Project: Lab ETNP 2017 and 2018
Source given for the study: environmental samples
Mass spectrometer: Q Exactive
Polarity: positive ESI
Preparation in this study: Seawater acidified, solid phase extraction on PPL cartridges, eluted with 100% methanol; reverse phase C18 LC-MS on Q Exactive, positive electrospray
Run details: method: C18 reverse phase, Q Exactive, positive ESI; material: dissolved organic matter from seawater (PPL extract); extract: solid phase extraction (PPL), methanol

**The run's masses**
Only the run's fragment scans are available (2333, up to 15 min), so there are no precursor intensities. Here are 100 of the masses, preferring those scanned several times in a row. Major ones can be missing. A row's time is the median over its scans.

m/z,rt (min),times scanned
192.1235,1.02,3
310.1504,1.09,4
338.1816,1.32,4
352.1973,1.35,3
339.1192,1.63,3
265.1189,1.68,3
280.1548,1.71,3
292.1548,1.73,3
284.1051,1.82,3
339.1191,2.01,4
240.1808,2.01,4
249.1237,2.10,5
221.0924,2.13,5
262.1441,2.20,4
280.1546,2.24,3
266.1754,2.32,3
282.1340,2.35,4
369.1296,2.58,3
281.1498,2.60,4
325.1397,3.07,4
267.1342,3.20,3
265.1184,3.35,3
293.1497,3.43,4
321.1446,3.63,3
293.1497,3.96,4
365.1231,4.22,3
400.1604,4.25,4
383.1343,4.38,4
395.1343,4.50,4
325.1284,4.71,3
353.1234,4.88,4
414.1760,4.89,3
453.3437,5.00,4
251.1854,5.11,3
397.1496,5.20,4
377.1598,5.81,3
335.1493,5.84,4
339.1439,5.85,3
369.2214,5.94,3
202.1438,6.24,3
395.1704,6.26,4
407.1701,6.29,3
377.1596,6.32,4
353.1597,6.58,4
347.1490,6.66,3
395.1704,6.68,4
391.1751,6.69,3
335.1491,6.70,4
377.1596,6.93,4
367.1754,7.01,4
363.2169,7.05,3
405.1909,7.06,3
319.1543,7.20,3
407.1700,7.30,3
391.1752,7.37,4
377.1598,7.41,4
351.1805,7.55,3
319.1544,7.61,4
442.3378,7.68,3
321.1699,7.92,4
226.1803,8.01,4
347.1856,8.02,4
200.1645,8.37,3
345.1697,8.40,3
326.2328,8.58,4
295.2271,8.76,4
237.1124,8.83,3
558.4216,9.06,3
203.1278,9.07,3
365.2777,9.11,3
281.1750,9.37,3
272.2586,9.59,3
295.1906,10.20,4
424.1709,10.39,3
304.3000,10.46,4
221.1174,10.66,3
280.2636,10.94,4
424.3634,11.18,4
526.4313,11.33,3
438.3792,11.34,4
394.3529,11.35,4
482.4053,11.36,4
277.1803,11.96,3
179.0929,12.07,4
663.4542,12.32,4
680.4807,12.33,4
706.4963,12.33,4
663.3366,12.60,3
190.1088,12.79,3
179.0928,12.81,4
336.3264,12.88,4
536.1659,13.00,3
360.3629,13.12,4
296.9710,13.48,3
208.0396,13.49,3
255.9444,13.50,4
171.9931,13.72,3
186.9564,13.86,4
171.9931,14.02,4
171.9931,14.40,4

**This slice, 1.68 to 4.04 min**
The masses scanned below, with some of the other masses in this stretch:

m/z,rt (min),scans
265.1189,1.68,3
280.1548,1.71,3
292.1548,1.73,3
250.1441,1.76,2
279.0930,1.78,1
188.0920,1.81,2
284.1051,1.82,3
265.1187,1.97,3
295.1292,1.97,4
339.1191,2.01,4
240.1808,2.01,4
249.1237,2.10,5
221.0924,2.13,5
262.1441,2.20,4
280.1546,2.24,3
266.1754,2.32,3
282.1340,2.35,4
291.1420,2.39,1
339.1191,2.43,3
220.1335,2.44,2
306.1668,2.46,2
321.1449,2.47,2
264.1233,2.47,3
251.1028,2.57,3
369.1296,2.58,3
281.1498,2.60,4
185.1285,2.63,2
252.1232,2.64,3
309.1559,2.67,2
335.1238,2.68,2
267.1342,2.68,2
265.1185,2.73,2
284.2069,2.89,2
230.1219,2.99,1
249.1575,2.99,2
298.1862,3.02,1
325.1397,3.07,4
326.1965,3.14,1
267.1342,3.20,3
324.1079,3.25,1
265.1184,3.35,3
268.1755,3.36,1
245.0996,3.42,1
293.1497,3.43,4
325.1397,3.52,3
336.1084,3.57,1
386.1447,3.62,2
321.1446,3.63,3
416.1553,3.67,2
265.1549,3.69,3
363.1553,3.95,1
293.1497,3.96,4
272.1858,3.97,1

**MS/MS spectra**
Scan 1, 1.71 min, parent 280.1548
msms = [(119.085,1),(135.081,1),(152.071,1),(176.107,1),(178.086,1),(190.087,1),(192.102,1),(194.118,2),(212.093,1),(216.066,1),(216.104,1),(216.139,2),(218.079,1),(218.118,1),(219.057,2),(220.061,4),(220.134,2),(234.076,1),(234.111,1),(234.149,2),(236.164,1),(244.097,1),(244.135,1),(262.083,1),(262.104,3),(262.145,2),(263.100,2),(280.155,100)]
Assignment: Ion formula probably C15H22NO4+.
Peak assignments: m/z 280.155 C15H22NO4+ precursor; m/z 236.164 C14H22NO2+ (loss of CO2); m/z 234.149 C14H20NO2+ (loss of CH2O2); m/z 220.134 C13H18NO2+ (loss of C2H4O2); m/z 218.118 C13H16NO2+ (loss of C2H6O2); m/z 216.139 C14H18NO+ (loss of CH2O2 + H2O); m/z 212.093 C10H14NO4+ (loss of C5H8); m/z 194.118 C11H16NO2+ (loss of C4H6O2); m/z 192.102 C11H14NO2+ (loss of C4H8O2); m/z 190.087 C11H12NO2+ (loss of C4H10O2); m/z 178.086 C10H12NO2+ (loss of C5H10O2); m/z 176.107 C11H14NO+ (loss of C4H8O3); m/z 152.071 C8H10NO2+ (loss of C7H12O2); m/z 135.081 C9H11O+ (loss of C6H11NO3); m/z 119.085 C9H11+ (loss of C6H11NO4)

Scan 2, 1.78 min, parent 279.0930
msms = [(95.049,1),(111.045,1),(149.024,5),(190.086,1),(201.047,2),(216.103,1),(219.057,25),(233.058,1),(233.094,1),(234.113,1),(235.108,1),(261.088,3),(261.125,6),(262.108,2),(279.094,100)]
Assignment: Ion formula probably C18H16OP+.

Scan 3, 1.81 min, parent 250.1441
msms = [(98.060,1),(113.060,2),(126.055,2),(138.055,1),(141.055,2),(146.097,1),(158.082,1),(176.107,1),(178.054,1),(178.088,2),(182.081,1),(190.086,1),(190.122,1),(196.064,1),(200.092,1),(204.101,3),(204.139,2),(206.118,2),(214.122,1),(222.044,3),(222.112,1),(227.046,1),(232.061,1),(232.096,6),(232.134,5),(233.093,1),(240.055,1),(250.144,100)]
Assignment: Ion formula C14H20NO3+; adduct and structure open.
Peak assignments: m/z 250.144 C14H20NO3+ precursor; m/z 232.134 C14H18NO2+ (loss of H2O); m/z 222.112 C12H16NO3+ (loss of C2H4); m/z 214.122 C14H16NO+ (loss of 2 H2O); m/z 206.118 C12H16NO2+ (loss of C2H4O); m/z 204.139 C13H18NO+ (loss of CH2O2); m/z 204.101 C12H14NO2+ (loss of C2H6O); m/z 190.122 C12H16NO+ (loss of C2H4O2); m/z 190.086 C11H12NO2+ (loss of C3H8O); m/z 182.081 C9H12NO3+ (loss of C5H8); m/z 176.107 C11H14NO+ (loss of C3H6O2); m/z 158.082 C7H12NO3+ (loss of C7H8); m/z 146.097 C10H12N+ (loss of C4H8O3); m/z 141.055 C7H9O3+ (loss of C7H11N); m/z 138.055 C7H8NO2+ (loss of C7H12O); m/z 126.055 C6H8NO2+ (loss of C8H12O); m/z 113.060 C6H9O2+ (loss of C8H11NO); m/z 98.060 C5H8NO+ (loss of C9H12O2)

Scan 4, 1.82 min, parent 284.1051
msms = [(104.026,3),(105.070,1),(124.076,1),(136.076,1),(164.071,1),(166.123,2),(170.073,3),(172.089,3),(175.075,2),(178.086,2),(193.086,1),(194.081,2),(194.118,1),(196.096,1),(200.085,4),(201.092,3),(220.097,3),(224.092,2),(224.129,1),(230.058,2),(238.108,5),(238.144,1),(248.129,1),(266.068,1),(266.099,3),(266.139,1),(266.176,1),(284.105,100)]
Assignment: Likely calcium adduct ion: CaC11H20N2O4+.

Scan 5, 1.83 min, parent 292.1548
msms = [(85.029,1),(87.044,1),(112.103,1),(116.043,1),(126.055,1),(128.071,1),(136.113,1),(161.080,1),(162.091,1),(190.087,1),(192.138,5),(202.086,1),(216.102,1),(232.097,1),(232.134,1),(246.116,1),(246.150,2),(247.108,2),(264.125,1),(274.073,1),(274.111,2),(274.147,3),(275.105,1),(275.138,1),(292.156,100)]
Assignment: Ion C16H22NO4+, likely [M+H]+ of C16H21NO4; structure open.
Peak assignments: m/z 292.156 C16H22NO4+ precursor; m/z 246.150 C15H20NO2+ (loss of CH2O2); m/z 232.134 C14H18NO2+ (loss of C2H4O2); m/z 232.097 C13H14NO3+ (loss of C3H8O); m/z 216.102 C13H14NO2+ (loss of C3H8O2); m/z 202.086 C12H12NO2+ (loss of C4H10O2); m/z 192.138 C12H18NO+ (loss of C4H4O3); m/z 190.087 C11H12NO2+ (loss of C5H10O2); m/z 162.091 C10H12NO+ (loss of C6H10O3); m/z 161.080 C7H13O4+ (loss of C9H9N); m/z 136.113 C9H14N+ (loss of C7H8O4); m/z 128.071 C6H10NO2+ (loss of C10H12O2); m/z 126.055 C6H8NO2+ (loss of C10H14O2); m/z 87.044 C4H7O2+; m/z 85.029 C4H5O2+
Chance of each structure for C16H21NO4 [M+H]+: 0.26 4-cyano-4-(3,4-dimethoxyphenyl)-5-methylhexanoic acid, COc1ccc(C(C#N)(CCC(=O)O)C(C)C)cc1OC; 0.13 CCN(CC)c1ccc2c(c1)OC(=O)C(CC(=O)O)C2C; 0.03 CC(=O)CCC(C)(O)c1cc2c(c(C)n1)OCC2(C)C=O; 0.58 not listed

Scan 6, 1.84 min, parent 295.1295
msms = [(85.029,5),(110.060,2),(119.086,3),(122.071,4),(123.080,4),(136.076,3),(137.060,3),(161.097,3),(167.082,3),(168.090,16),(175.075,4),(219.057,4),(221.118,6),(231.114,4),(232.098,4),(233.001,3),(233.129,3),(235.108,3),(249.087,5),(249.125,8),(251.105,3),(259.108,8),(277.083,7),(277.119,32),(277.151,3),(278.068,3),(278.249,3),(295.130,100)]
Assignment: Ion formula probably C14H19N2O5+.
Peak assignments: m/z 295.130 C14H19N2O5+ precursor; m/z 277.119 C14H17N2O4+ (loss of H2O); m/z 259.108 C14H15N2O3+ (loss of 2 H2O); m/z 249.087 C12H13N2O4+ (loss of C2H6O); m/z 235.108 C12H15N2O3+ (loss of C2H4O2); m/z 233.129 C13H17N2O2+ (loss of CH2O3); m/z 232.098 C13H14NO3+ (loss of CH5NO2); m/z 231.114 C13H15N2O2+ (loss of CH2O2 + H2O); m/z 221.118 C13H17O3+ (loss of CH2N2O2); m/z 175.075 C11H11O2+ (loss of C3H8N2O3); m/z 168.090 C8H12N2O2+•; m/z 167.082 C8H11N2O2+ (loss of C6H8O3); m/z 161.097 C11H13O+ (loss of C3H6N2O4); m/z 137.060 C8H9O2+ (loss of C6H10N2O3); m/z 136.076 C8H10NO+ (loss of C6H9NO4); m/z 123.080 C8H11O+ (loss of C6H8N2O4); m/z 119.086 C9H11+ (loss of C5H8N2O5); m/z 110.060 C6H8NO+ (loss of C8H11NO4); m/z 85.029 C4H5O2+

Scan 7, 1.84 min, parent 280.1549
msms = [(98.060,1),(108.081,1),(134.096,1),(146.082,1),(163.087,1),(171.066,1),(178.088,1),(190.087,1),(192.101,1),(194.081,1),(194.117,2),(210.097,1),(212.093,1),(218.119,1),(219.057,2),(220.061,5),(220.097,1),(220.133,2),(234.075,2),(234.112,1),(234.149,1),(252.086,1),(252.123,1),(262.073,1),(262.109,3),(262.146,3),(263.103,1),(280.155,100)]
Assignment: Ion formula probably C15H22NO4+.

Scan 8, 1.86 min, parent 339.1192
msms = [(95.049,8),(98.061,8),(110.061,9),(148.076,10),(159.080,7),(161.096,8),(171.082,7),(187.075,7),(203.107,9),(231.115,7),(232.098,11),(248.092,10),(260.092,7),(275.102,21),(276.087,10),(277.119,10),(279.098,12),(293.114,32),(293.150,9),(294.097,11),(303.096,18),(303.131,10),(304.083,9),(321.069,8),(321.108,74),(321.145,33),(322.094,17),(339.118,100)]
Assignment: Ion C15H19N2O7+, likely [M+H]+ of C15H18N2O7; structure open.
Peak assignments: m/z 339.118 C15H19N2O7+ precursor; m/z 321.108 C15H17N2O6+ (loss of H2O); m/z 294.097 C14H16NO6+ (loss of CH3NO); m/z 293.114 C14H17N2O5+ (loss of CH2O2); m/z 279.098 C13H15N2O5+ (loss of C2H4O2); m/z 277.119 C14H17N2O4+ (loss of CH2O3); m/z 276.087 C14H14NO5+ (loss of CH5NO2); m/z 275.102 C14H15N2O4+ (loss of CH2O2 + H2O); m/z 260.092 C14H14NO4+ (loss of CH5NO3); m/z 248.092 C13H14NO4+ (loss of C2H5NO3); m/z 203.107 C13H15O2+ (loss of C2H4N2O5); m/z 187.075 C12H11O2+ (loss of C3H8N2O5); m/z 161.096 C11H13O+ (loss of C4H6N2O6); m/z 159.080 C11H11O+ (loss of C4H8N2O6); m/z 148.076 C9H10NO+ (loss of C6H9NO6); m/z 110.061 C6H8NO+; m/z 98.061 C5H8NO+; m/z 95.049 C6H7O+

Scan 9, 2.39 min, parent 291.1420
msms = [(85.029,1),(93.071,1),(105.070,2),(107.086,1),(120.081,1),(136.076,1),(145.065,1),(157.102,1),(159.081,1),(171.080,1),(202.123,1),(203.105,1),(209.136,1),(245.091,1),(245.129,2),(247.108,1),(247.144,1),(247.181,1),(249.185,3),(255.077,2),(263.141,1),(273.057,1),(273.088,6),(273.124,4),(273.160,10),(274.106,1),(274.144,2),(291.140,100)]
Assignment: Small ions: 157.102 C12H13+, 136.076 C8H10NO+, 120.081 C8H10N+, 107.086 C8H11+, 105.070 C8H9+, 85.029 C4H5O2+.

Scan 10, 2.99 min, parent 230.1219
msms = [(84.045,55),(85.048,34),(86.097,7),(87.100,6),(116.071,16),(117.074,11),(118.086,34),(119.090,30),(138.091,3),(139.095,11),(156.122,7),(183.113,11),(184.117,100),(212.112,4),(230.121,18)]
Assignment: Ion formula C10H17N2O4+; adduct and structure open. The selected precursor is its M+1 isotope peak.

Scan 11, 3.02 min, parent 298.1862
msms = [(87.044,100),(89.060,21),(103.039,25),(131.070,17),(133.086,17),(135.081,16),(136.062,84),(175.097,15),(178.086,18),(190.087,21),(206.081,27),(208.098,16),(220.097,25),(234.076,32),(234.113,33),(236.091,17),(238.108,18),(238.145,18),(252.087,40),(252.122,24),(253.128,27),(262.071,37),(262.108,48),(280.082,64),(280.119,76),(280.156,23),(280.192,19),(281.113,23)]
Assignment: Ion formula C12H28NO7+; adduct and structure open. A better scan would help confirm this.

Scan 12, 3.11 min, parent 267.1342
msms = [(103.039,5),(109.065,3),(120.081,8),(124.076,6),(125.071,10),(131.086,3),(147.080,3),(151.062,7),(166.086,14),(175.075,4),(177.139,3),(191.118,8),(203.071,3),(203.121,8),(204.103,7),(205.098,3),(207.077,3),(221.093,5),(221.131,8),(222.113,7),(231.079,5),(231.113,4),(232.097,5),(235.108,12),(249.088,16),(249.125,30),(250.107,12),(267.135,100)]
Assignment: Ion C13H19N2O4+, likely [M+H]+ of C13H18N2O4; structure open.
Peak assignments: m/z 267.135 C13H19N2O4+ precursor; m/z 250.107 C13H16NO4+ (loss of NH3); m/z 249.125 C13H17N2O3+ (loss of H2O); m/z 235.108 C12H15N2O3+ (loss of CH4O); m/z 232.097 C13H14NO3+ (loss of H2O + NH3); m/z 231.113 C13H15N2O2+ (loss of 2 H2O); m/z 222.113 C12H16NO3+ (loss of CH3NO); m/z 221.093 C11H13N2O3+ (loss of C2H6O); m/z 207.077 C10H11N2O3+ (loss of C3H8O); m/z 205.098 C11H13N2O2+ (loss of C2H6O2); m/z 204.103 C12H14NO2+ (loss of CH5NO2); m/z 203.071 C12H11O3+; m/z 191.118 C11H15N2O+ (loss of C2H4O3); m/z 177.139 C11H17N2+ (loss of C2H2O4); m/z 175.075 C11H11O2+ (loss of C2H8N2O2); m/z 166.086 C9H12NO2+ (loss of C4H7NO2); m/z 151.062 C8H9NO2+•; m/z 147.080 C10H11O+ (loss of C3H8N2O3); m/z 131.086 C10H11+ (loss of C3H8N2O4); m/z 125.071 C6H9N2O+ (loss of C7H10O3); m/z 124.076 C7H10NO+ (loss of C6H9NO3); m/z 120.081 C8H10N+ (loss of C5H9NO4); m/z 109.065 C7H9O+ (loss of C6H10N2O3); m/z 103.039 C4H7O3+ (loss of C9H12N2O)

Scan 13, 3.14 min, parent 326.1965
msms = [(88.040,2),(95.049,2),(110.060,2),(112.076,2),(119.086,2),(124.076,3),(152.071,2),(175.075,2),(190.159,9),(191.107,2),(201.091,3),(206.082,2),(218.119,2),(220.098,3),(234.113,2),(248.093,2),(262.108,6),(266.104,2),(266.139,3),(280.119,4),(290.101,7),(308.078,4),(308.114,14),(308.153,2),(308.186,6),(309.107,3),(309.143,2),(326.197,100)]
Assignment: Likely calcium adduct ion: CaC11H32N3O5+.

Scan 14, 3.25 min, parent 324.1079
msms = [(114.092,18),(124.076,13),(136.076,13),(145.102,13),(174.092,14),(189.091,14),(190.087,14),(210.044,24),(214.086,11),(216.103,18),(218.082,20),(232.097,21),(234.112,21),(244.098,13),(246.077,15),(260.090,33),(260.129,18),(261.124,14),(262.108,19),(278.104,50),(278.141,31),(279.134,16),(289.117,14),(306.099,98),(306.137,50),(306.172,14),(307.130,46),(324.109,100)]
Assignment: Ion formula C15H18NO7+; adduct and structure open.

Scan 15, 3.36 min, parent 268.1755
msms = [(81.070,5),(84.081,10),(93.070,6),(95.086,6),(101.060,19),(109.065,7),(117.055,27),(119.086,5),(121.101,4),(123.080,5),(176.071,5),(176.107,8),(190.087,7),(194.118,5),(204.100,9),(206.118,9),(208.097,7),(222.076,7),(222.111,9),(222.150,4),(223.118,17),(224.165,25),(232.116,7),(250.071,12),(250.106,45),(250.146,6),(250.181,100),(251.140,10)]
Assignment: Ion formula C11H26NO6+; adduct and structure open. A better scan would help confirm this.

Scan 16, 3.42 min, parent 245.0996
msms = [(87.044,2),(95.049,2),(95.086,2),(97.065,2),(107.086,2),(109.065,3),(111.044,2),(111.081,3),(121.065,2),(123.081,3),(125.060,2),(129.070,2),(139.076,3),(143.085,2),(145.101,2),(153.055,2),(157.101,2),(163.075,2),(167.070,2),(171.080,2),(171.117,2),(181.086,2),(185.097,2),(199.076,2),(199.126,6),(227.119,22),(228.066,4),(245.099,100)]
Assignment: Ion formula C9H18NaO6+; adduct and structure open. Another ion of the same compound would help confirm this.

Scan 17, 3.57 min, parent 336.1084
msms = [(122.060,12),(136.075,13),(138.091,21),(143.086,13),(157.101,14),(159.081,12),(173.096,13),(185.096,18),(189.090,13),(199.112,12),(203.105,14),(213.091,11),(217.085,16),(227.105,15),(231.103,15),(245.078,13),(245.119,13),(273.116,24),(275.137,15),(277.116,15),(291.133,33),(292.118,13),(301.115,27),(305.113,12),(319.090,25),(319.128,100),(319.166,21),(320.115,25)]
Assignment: Mass differences fit CO2 to 292.118. Small ions: 143.086 C11H11+, 138.091 C8H12NO+, 136.075 C8H10NO+, 122.060 C7H8NO+.

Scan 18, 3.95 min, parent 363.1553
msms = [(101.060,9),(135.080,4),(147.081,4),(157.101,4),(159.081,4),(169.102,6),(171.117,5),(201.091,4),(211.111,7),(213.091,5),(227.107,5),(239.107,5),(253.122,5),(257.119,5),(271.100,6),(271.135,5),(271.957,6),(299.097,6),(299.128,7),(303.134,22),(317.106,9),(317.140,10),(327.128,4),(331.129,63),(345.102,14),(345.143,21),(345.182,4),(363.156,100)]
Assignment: Ion formula probably C18H23N2O6+.
Peak assignments: m/z 363.156 C18H23N2O6+ precursor; m/z 331.129 C17H19N2O5+ (loss of CH4O); m/z 303.134 C16H19N2O4+ (loss of C2H4O2); m/z 253.122 C17H17O2+ (loss of CH6N2O4); m/z 239.107 C16H15O2+ (loss of C2H8N2O4); m/z 227.107 C15H15O2+ (loss of C3H8N2O4); m/z 213.091 C14H13O2+ (loss of C4H10N2O4); m/z 211.111 C15H15O+ (loss of C3H8N2O5); m/z 201.091 C13H13O2+ (loss of C5H10N2O4); m/z 171.117 C13H15+ (loss of C5H8N2O6); m/z 169.102 C13H13+ (loss of C5H10N2O6); m/z 159.081 C11H11O+; m/z 157.101 C12H13+; m/z 147.081 C10H11O+; m/z 135.080 C9H11O+; m/z 101.060 C5H9O2+

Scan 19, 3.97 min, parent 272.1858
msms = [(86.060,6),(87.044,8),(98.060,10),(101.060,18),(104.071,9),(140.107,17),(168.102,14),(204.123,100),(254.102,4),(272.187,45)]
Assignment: Ion formula probably C14H26NO4+.
Peak assignments: m/z 272.187 C14H26NO4+ precursor; m/z 204.123 C9H18NO4+ (loss of C5H8); m/z 168.102 C9H14NO2+ (loss of C5H12O2); m/z 140.107 C8H14NO+ (loss of C6H12O3); m/z 104.071 C4H10NO2+ (loss of C10H16O2); m/z 101.060 C5H9O2+ (loss of C9H17NO2); m/z 98.060 C5H8NO+ (loss of C9H18O3); m/z 87.044 C4H7O2+ (loss of C10H19NO2); m/z 86.060 C4H8NO+ (loss of C10H18O3)

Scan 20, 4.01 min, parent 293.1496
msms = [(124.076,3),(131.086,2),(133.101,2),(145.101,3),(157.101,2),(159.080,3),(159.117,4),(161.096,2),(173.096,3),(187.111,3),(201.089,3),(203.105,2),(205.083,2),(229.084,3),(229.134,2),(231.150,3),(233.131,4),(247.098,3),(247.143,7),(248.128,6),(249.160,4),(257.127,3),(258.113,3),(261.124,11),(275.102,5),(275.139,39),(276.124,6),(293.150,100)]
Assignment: Ion formula C15H21N2O4+; adduct and structure open.
Peak assignments: m/z 293.150 C15H21N2O4+ precursor; m/z 276.124 C15H18NO4+ (loss of NH3); m/z 275.139 C15H19N2O3+ (loss of H2O); m/z 261.124 C14H17N2O3+ (loss of CH4O); m/z 258.113 C15H16NO3+ (loss of H2O + NH3); m/z 249.160 C14H21N2O2+ (loss of CO2); m/z 248.128 C14H18NO3+ (loss of CH3NO); m/z 247.143 C14H19N2O2+ (loss of CH2O2); m/z 231.150 C14H19N2O+ (loss of CH2O3); m/z 229.134 C14H17N2O+ (loss of CH2O2 + H2O); m/z 187.111 C13H15O+ (loss of C2H6N2O3); m/z 173.096 C12H13O+ (loss of C3H8N2O3); m/z 161.096 C11H13O+ (loss of C4H8N2O3); m/z 159.117 C12H15+ (loss of C3H6N2O4); m/z 159.080 C11H11O+ (loss of C4H10N2O3); m/z 157.101 C12H13+ (loss of C3H8N2O4); m/z 145.101 C11H13+ (loss of C4H8N2O4); m/z 133.101 C10H13+ (loss of C5H8N2O4); m/z 131.086 C10H11+ (loss of C5H10N2O4); m/z 124.076 C7H10NO+ (loss of C8H11NO3)

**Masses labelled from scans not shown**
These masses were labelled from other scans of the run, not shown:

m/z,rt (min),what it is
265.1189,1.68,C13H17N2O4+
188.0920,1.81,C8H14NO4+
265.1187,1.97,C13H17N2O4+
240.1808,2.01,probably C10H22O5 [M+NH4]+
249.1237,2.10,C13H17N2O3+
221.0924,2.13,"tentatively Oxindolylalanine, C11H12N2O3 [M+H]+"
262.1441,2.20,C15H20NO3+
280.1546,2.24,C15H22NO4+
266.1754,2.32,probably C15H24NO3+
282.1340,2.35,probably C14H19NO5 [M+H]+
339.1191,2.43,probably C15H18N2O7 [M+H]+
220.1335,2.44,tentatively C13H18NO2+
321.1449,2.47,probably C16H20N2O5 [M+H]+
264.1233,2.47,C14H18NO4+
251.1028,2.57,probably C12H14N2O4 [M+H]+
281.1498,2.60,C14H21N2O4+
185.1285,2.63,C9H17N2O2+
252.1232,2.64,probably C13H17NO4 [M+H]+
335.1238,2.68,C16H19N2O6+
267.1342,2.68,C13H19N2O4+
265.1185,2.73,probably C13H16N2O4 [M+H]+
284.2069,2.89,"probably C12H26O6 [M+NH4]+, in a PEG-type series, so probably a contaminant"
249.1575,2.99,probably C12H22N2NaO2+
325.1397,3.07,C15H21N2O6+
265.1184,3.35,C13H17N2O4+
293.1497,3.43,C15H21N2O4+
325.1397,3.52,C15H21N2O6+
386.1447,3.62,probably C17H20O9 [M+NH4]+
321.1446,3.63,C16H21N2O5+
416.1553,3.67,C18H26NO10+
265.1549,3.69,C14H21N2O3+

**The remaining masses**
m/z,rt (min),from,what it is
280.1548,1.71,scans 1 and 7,tentatively C15H22NO4+
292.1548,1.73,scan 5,probably C16H21NO4 [M+H]+
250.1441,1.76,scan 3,C14H20NO3+
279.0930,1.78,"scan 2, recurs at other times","tentatively C18H16OP+ (perhaps background, or a peak's tail)"
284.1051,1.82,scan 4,probably a calcium adduct ion
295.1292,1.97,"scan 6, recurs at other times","tentatively C14H19N2O5+ (perhaps background, or a peak's tail)"
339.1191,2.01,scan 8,probably C15H18N2O7 [M+H]+
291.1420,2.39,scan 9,unknown
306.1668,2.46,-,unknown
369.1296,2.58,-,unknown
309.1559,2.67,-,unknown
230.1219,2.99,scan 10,perhaps an isotope peak of C10H17N2O4+
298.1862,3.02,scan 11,probably C12H28NO7+
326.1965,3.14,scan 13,probably a calcium adduct ion
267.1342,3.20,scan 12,probably C13H18N2O4 [M+H]+
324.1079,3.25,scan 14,probably C15H18NO7+
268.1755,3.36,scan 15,probably C11H26NO6+
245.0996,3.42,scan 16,probably C9H18NaO6+
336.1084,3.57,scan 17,unknown
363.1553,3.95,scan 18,tentatively C18H23N2O6+
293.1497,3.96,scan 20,C15H21N2O4+
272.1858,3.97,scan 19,tentatively C14H26NO4+